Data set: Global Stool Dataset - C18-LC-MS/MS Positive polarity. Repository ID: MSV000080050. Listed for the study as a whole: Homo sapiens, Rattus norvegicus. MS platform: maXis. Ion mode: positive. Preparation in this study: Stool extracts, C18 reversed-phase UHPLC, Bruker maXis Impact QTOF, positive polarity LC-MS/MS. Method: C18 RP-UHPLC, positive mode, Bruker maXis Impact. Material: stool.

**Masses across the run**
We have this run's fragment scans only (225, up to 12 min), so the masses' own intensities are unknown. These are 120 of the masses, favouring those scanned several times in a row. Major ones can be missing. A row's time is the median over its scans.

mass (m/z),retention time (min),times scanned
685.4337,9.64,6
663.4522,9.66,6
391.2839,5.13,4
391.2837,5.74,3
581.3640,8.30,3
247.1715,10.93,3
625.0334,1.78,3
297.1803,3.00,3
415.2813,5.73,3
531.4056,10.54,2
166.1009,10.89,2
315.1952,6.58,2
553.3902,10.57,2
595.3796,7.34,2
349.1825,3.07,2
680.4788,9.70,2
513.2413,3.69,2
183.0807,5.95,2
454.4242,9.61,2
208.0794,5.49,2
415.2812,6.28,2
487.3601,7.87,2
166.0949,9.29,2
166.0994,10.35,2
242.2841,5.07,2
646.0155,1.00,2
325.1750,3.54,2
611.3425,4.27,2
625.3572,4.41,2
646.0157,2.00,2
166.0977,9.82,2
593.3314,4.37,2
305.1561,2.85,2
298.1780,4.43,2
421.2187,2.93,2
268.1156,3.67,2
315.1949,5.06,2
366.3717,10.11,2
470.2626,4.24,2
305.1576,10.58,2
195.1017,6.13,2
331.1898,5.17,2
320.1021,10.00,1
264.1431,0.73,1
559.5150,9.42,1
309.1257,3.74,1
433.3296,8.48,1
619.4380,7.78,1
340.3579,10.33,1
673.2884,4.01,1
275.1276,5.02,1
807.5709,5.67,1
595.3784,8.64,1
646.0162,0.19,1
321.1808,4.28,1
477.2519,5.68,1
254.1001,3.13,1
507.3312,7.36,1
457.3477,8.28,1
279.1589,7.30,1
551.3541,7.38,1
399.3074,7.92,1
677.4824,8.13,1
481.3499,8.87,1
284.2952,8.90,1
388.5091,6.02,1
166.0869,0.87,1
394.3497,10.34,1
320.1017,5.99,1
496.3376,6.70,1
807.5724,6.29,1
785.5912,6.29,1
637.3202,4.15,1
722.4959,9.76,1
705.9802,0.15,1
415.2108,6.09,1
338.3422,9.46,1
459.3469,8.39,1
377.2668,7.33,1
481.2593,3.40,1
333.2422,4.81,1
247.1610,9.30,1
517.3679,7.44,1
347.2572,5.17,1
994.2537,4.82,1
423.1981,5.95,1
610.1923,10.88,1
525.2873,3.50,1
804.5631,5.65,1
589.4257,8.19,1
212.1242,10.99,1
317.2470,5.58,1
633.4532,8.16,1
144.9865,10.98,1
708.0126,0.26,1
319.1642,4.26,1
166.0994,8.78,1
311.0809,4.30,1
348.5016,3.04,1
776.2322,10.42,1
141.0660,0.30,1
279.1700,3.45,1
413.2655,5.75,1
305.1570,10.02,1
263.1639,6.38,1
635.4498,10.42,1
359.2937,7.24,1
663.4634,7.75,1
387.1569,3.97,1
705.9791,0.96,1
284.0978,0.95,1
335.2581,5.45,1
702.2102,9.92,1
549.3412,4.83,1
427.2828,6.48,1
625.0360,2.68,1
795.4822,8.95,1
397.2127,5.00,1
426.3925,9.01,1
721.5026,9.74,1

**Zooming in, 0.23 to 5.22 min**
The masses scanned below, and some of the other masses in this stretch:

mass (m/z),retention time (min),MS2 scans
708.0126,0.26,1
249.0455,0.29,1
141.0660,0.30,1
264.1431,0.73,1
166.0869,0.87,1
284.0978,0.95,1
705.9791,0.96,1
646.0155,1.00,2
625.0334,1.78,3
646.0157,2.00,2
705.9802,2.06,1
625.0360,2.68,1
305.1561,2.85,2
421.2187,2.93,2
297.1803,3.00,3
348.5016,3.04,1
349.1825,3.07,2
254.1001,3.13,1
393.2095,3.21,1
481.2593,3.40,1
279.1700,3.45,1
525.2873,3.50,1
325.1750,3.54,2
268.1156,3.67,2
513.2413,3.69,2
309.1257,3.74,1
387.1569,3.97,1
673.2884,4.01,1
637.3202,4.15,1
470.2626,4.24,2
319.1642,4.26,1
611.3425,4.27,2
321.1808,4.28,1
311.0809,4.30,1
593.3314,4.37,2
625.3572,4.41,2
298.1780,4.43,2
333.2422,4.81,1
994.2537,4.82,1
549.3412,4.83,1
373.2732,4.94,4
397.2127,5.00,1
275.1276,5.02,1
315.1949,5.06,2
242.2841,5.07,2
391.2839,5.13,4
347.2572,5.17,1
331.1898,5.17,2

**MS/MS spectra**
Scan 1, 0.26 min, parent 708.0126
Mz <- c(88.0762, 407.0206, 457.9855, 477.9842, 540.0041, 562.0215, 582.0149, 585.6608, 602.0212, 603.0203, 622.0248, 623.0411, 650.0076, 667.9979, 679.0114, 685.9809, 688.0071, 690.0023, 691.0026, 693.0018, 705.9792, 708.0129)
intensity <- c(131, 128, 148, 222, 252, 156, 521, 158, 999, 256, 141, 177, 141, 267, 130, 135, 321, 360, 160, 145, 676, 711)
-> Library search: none. No confident formula. Precursor loses H2O to 690.0023, HF to 688.0071. Low-mass fragments fit 88.0762 C4H10NO+.

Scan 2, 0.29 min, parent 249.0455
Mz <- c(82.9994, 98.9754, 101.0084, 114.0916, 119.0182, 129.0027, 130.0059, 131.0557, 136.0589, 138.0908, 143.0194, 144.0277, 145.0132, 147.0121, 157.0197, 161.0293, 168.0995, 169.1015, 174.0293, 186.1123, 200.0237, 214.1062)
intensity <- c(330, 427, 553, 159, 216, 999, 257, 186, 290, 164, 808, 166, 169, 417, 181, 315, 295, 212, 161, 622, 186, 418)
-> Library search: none. No confident formula.

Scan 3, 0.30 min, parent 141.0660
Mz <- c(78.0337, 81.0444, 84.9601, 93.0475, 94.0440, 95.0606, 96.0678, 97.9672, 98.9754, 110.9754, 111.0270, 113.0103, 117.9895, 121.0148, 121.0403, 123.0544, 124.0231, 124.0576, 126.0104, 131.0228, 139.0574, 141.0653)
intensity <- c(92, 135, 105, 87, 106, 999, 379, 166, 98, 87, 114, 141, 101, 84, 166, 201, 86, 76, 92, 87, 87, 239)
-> Ion C6H9N2O2+, likely [M+H]+ of C6H8N2O2; structure open.
Peak assignments: 78.0337 C5H4N+ (loss of CH5NO2); 81.0444 C4H5N2+ (loss of C2H4O2); 95.0606 C5H7N2+ (loss of CH2O2); 123.0544 C6H7N2O+ (loss of H2O); 141.0653 C6H9N2O2+ (precursor)

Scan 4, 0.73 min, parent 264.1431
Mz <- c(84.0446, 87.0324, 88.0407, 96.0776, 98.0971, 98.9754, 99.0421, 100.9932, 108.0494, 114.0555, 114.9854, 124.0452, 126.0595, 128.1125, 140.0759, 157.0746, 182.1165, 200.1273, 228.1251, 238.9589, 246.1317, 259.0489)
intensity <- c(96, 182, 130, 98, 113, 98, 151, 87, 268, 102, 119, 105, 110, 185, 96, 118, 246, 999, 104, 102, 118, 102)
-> Ion formula probably C11H22NO6+. This scan alone may not settle the call.
Peak assignments: 84.0446 C4H6NO+; 98.0971 C6H12N+; 114.0555 C5H8NO2+; 182.1165 C10H16NO2+; 200.1273 C10H18NO3+ (loss of CH2O2 + H2O); 246.1317 C11H20NO5+ (loss of H2O)

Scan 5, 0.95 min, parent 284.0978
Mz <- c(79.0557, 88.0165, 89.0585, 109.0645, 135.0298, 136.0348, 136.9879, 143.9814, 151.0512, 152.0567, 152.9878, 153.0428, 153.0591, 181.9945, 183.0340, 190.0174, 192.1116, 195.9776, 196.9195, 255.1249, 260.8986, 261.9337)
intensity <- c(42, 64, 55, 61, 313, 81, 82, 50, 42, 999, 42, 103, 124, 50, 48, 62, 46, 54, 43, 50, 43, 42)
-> Ion C10H14N5O5+, likely [M+H]+ of C10H13N5O5; structure open. Likely class: Purine nucleosides.
Peak assignments: 89.0585 C4H9O2+; 109.0645 C7H9O+; 152.0567 C5H6N5O+
Structure candidates for C10H13N5O5 [M+H]+, most likely first: Guanosine, Nc1nc2c(ncn2C2OC(CO)C(O)C2O)c(=O)[nH]1, p=0.08; 7-beta-Ribofuranosylguanine, Nc1nc2ncn(C3OC(CO)C(O)C3O)c2c(=O)[nH]1, p=0.05; Crotonoside, Nc1nc(O)nc2c1ncn2C1OC(CO)C(O)C1O, p=0.03; none of these, p=0.84

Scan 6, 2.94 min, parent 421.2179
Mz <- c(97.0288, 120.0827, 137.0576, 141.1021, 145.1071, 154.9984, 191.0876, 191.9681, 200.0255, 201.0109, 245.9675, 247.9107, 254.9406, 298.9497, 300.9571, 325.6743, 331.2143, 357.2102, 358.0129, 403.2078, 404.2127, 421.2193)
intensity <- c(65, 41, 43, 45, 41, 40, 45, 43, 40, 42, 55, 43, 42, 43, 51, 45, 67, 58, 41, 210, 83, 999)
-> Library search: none. No confident formula. Precursor loses H2O to 403.2078. Low-mass fragments fit 145.1071 C5H13N4O+.

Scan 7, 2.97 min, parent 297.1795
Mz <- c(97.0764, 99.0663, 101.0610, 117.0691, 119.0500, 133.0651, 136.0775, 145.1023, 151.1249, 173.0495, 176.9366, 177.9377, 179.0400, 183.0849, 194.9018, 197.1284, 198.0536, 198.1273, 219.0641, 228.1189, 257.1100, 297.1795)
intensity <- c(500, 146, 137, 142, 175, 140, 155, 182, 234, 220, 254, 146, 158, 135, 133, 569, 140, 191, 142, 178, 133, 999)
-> Ion formula probably C15H25N2O4+. This scan alone may not settle the call. Much of the strong signal is not assigned to this ion.

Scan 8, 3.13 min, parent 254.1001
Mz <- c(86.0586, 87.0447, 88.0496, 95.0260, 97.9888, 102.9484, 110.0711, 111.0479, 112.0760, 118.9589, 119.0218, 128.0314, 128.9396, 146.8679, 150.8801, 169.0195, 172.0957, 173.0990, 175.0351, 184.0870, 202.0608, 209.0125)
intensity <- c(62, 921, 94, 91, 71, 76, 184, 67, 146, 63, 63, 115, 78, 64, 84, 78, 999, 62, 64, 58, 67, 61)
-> Ion formula probably C10H17NNaO5+.
Peak assignments: 86.0586 C4H8NO+; 87.0447 C4H7O2+; 112.0760 C6H10NO+; 128.0314 C3H7NNaO3+; 172.0957 C8H14NO3+ (loss of C2H3NaO2)
Structure candidates for C10H17NO5 [M+Na]+, most likely first: 2-[acetyl(2-acetyloxyethyl)amino]ethyl acetate, CC(=O)OCCN(CCOC(C)=O)C(C)=O, p=0.40; none of these, p=0.60

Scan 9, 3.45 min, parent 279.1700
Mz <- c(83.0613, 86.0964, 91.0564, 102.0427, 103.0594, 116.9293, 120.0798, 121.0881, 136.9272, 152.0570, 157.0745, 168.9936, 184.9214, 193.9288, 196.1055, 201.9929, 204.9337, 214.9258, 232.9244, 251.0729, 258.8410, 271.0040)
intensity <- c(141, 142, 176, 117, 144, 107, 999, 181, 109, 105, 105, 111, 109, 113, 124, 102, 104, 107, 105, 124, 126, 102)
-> Ion C15H23N2O3+, likely [M+H]+ of C15H22N2O3; structure open.

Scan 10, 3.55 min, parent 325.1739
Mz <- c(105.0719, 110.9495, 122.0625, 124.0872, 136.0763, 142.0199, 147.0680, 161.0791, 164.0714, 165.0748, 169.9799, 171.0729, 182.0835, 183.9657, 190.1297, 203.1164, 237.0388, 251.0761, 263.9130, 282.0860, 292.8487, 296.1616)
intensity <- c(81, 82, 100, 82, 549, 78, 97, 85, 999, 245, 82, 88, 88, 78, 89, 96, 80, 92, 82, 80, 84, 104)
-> Ion formula probably C16H25N2O5+. This spectrum alone may not be enough to confirm it.
Peak assignments: 136.0763 C8H10NO+; 161.0791 C7H13O4+; 164.0714 C9H10NO2+; 203.1164 C12H15N2O+

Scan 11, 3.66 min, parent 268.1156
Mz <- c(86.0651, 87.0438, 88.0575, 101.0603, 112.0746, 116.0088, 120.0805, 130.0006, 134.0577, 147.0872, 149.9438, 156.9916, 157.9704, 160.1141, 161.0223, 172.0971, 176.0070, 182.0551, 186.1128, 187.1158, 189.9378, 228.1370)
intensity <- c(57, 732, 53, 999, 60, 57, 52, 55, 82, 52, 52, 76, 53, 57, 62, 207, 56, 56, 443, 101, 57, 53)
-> Ion formula probably C11H19NNaO5+. Another ion of the same compound would help confirm this.
Peak assignments: 87.0438 C4H7O2+; 101.0603 C5H9O2+; 112.0746 C6H10NO+; 120.0805 C8H10N+; 134.0577 C6H9NNaO+; 172.0971 C8H14NO3+ (loss of C3H5NaO2); 186.1128 C9H16NO3+ (loss of C2H3NaO2)

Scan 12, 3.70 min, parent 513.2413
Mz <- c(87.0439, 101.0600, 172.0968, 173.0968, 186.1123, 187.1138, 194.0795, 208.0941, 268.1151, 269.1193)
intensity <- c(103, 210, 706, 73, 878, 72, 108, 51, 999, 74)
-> Ion formula probably C22H38N2NaO10+.
Peak assignments: 87.0439 C4H7O2+; 101.0600 C5H9O2+; 172.0968 C8H14NO3+; 173.0968 C12H13O+; 186.1123 C9H16NO3+; 208.0941 C9H15NNaO3+

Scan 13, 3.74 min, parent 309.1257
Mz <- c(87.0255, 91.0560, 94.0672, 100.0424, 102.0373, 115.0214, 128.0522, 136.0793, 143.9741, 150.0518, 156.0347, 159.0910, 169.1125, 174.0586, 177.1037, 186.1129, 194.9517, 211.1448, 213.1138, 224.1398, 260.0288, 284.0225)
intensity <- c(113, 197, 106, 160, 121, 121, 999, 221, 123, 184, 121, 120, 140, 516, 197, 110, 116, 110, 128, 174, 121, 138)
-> Likely benzylpenilloic acid, CC1(C)SC(CNC(=O)Cc2ccccc2)NC1C(=O)O (C15H20N2O3S, [M+H]+).
Peak assignments: 87.0255 C4H7S+; 102.0373 C4H8NS+; 115.0214 C5H7OS+; 128.0522 C6H10NS+; 136.0793 C5H14NOS+; 143.9741 C4H2NO3S+; 159.0910 C10H11N2+; 174.0586 C7H12NO2S+ from *CC1NC(C(=O)O)C(C)(C)S1; 177.1037 C7H17N2OS+; 186.1129 C9H16NO3+; 211.1448 C11H19N2O2+ (loss of C4H2OS)
Structure candidates for C15H20N2O3S [M+H]+, most likely first: benzylpenilloic acid, CC1(C)SC(CNC(=O)Cc2ccccc2)NC1C(=O)O, p=0.73; none of these, p=0.27

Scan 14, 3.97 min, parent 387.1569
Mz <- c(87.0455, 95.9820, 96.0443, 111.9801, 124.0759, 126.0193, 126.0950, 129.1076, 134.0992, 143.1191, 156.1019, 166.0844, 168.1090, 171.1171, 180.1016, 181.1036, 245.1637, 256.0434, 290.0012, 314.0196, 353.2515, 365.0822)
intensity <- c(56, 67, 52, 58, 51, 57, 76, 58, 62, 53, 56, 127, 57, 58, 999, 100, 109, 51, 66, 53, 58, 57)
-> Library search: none. No confident formula. Low-mass fragments fit 171.1171 C13H15+, 126.0193 C5H4NO3+.

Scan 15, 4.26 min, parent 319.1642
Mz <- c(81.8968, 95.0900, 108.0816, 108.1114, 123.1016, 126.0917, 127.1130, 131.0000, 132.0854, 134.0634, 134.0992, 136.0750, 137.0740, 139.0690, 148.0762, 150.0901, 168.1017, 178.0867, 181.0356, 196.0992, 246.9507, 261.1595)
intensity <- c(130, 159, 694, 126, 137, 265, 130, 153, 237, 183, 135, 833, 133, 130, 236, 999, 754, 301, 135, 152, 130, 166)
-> Ion formula probably C17H23N2O4+.
Peak assignments: 108.0816 C7H10N+; 126.0917 C7H12NO+; 136.0750 C8H10NO+; 148.0762 C9H10NO+; 150.0901 C9H12NO+; 168.1017 C9H14NO2+; 178.0867 C10H12NO2+; 261.1595 C15H21N2O2+ (loss of C2H2O2)

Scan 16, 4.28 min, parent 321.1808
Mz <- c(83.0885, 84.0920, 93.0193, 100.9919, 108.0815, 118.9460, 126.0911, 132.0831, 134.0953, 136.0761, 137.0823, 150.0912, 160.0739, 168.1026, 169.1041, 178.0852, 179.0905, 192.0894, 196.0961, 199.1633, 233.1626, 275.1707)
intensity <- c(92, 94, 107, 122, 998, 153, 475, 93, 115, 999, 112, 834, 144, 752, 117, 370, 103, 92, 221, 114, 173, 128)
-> Ion C17H25N2O4+, likely [M+H]+ of C17H24N2O4; structure open.
Peak assignments: 93.0193 C2H5O4+; 108.0815 C7H10N+; 126.0911 C7H12NO+; 134.0953 C9H12N+; 136.0761 C8H10NO+; 150.0912 C9H12NO+; 160.0739 C10H10NO+; 168.1026 C9H14NO2+; 178.0852 C10H12NO2+; 196.0961 C10H14NO3+; 233.1626 C14H21N2O+ (loss of C3H4O3)

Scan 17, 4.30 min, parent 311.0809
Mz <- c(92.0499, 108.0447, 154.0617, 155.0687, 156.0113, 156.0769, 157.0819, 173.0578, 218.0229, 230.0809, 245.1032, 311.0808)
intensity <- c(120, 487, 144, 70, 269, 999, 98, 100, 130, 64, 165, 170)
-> Likely Sulfadimethoxine, COc1cc(NS(=O)(=O)c2ccc(N)cc2)nc(OC)n1 (C12H14N4O4S, [M+H]+). Likely class: Benzene and substituted derivatives.
Peak assignments: 92.0499 C6H6N+ from *c1ccc(N)cc1; 108.0447 C6H6NO+; 154.0617 C6H8N3O2+ from *Nc1cc(OC)nc(OC)n1; 156.0113 C6H6NO2S+ from *S(=O)(=O)c1ccc(N)cc1; 156.0769 C6H10N3O2+ from *Nc1cc(OC)nc(OC)n1; 218.0229 C6H8N3O4S+ from *S(=O)(=O)Nc1cc(OC)nc(OC)n1; 245.1032 C12H13N4O2+ (loss of H2O2S); 311.0808 C12H15N4O4S+ (precursor)
Structure candidates for C12H14N4O4S [M+H]+, most likely first: Sulfadimethoxine, COc1cc(NS(=O)(=O)c2ccc(N)cc2)nc(OC)n1, p=0.78; sulphamoprine, COc1cc(OC)nc(NS(=O)(=O)c2ccc(N)cc2)n1, p=0.09; Sulfadoxine, COc1ncnc(NS(=O)(=O)c2ccc(N)cc2)c1OC, p=0.05; none of these, p=0.08

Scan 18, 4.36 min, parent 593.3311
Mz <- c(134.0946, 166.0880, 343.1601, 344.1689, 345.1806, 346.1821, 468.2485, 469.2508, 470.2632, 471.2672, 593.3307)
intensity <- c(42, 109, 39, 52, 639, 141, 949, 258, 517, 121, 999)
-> Tentatively Urobilinogen, CCC1=C(C)C(Cc2[nH]c(Cc3[nH]c(CC4NC(=O)C(C)=C4CC)c(C)c3CCC(=O)O)c(CCC(=O)O)c2C)NC1=O (C33H44N4O6, [M+H]+). Likely class: Tetrapyrroles and derivatives.
Peak assignments: 343.1601 C14H23N4O6+; 345.1806 C19H25N2O4+; 470.2632 C26H36N3O5+
Structure candidates for C33H44N4O6 [M+H]+, most likely first: Urobilinogen, CCC1=C(C)C(Cc2[nH]c(Cc3[nH]c(CC4NC(=O)C(C)=C4CC)c(C)c3CCC(=O)O)c(CCC(=O)O)c2C)NC1=O, p=0.57; CCC=C(C)C(Cc1[nH]c(C=C2N=C(CC3NC(=O)C(C)=C3CC)C(C)=C2CCC(=O)O)c(CCC(=O)O)c1C)NC=O, p=0.04; CCC1=C(C)C(Cc2[nH]c(Cc3[nH]c(CC4NC(=O)C(CC)=C4C)c(C)c3CCC(=O)O)c(CCC(=O)O)c2C)NC1=O, p=0.04; none of these, p=0.35

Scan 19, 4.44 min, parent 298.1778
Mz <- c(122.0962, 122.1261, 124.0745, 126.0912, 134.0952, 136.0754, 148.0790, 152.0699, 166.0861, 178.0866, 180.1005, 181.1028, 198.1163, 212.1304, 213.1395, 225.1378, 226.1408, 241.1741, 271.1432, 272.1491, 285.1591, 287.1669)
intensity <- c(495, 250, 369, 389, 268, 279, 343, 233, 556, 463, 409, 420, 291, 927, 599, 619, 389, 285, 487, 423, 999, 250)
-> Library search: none. No confident formula. Low-mass fragments fit 122.0962 C8H12N+.

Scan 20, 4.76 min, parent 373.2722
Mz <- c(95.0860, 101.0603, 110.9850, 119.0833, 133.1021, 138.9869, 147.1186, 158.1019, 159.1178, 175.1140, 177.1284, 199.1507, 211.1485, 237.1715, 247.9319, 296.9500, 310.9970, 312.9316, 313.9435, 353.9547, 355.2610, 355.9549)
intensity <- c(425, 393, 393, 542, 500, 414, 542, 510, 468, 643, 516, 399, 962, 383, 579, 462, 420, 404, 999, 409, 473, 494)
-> Ion formula probably C24H37O3+. Much of the strong signal is not assigned to this ion.

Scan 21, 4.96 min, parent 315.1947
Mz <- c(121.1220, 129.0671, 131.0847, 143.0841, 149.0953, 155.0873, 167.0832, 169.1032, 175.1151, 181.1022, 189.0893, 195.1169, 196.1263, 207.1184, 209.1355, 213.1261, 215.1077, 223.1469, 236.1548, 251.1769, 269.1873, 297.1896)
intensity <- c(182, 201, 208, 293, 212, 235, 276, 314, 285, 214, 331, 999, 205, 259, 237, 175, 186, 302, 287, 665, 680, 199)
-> Composition C20H27O3+; not identified further.

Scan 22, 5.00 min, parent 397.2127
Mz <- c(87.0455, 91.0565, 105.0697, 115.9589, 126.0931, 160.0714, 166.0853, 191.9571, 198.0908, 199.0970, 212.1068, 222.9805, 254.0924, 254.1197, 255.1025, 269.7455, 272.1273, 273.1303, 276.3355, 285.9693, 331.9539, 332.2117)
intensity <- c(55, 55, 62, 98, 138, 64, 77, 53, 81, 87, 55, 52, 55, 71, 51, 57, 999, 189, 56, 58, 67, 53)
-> Ion C23H29N2O4+, likely [M+H]+ of C23H28N2O4; structure open.
Peak assignments: 105.0697 C8H9+; 166.0853 C9H12NO2+; 198.0908 C13H12NO+; 199.0970 C10H15O4+; 212.1068 C14H14NO+; 255.1025 C16H15O3+; 272.1273 C16H18NO3+

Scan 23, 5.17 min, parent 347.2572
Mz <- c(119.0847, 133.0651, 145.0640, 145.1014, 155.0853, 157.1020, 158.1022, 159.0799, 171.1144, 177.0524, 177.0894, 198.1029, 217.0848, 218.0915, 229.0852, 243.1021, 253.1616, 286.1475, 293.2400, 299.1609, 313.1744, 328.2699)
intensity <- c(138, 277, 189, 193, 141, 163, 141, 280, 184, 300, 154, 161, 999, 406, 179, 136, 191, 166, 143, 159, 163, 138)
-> Ion formula probably C22H35O3+. Much of the strong signal is not assigned to this ion.

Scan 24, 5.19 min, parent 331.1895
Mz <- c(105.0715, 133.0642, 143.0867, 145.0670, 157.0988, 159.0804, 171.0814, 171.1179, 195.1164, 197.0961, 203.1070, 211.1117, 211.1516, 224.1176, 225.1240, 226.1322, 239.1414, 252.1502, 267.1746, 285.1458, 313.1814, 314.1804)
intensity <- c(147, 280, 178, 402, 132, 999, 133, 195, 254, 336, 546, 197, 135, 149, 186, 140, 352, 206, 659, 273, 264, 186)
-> Likely 15-Hydroxy-7-oxodehydroabietic acid, CC(C)(O)c1ccc2c(c1)C(=O)CC1C(C)(C(=O)O)CCCC21C or a close isomer (C20H26O4, [M+H]+). Likely class: Prenol lipids.
Peak assignments: 133.0642 C9H9O+; 159.0804 C11H11O+; 171.0814 C12H11O+; 171.1179 C13H15+; 195.1164 C15H15+; 197.0961 C14H13O+; 203.1070 C13H15O2+; 211.1117 C15H15O+; 239.1414 C17H19O+ (loss of C3H8O3); 267.1746 C19H23O+ (loss of CH2O2 + H2O); 285.1458 C18H21O3+ (loss of C2H6O); 313.1814 C20H25O3+ (loss of H2O)
Structure candidates for C20H26O4 [M+H]+, most likely first: 15-Hydroxy-7-oxodehydroabietic acid, CC(C)(O)c1ccc2c(c1)C(=O)CC1C(C)(C(=O)O)CCCC21C, p=0.44; CC(CO)c1ccc2c(c1)C(=O)CC1C(C)(C(=O)O)CCCC21C (in silico), p=0.03; none of these, p=0.53

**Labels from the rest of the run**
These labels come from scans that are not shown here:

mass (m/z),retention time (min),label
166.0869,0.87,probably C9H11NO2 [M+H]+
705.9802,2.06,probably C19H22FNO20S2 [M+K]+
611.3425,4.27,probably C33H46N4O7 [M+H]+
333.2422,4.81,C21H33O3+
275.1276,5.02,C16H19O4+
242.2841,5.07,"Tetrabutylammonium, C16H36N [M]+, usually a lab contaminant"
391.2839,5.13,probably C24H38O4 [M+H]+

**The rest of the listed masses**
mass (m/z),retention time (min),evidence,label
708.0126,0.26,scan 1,unknown
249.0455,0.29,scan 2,unknown
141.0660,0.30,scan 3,probably C6H8N2O2 [M+H]+
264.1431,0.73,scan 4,tentatively C11H22NO6+
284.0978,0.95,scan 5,probably C10H13N5O5 [M+H]+
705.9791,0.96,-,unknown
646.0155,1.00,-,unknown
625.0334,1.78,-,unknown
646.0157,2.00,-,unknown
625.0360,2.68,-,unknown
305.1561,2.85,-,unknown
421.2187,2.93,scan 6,unknown
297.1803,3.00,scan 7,tentatively C15H25N2O4+ (the spectrum may be mixed)
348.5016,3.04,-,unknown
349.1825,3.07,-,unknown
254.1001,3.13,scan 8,tentatively C10H17NNaO5+
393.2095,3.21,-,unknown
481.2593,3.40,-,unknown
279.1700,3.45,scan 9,probably C15H22N2O3 [M+H]+
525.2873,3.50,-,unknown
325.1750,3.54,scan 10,tentatively C16H25N2O5+
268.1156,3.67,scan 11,tentatively C11H19NNaO5+
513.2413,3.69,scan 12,tentatively C22H38N2NaO10+
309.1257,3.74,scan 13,"likely benzylpenilloic acid, C15H20N2O3S [M+H]+"
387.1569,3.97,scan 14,unknown
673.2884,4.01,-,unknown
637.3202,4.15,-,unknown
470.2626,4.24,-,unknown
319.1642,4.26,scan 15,tentatively C17H23N2O4+
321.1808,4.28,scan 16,probably C17H24N2O4 [M+H]+
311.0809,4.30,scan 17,"likely Sulfadimethoxine, C12H14N4O4S [M+H]+, often an added standard"
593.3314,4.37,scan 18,"tentatively Urobilinogen, C33H44N4O6 [M+H]+"
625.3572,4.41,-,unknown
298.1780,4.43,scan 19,unknown
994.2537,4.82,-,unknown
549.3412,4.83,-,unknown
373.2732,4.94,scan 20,tentatively C24H37O3+ (the spectrum may be mixed)
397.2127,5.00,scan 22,probably C23H28N2O4 [M+H]+
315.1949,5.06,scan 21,probably C20H27O3+
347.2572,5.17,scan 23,tentatively C22H35O3+ (the spectrum may be mixed)
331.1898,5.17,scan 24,"likely 15-Hydroxy-7-oxodehydroabietic acid or an isomer, C20H26O4 [M+H]+"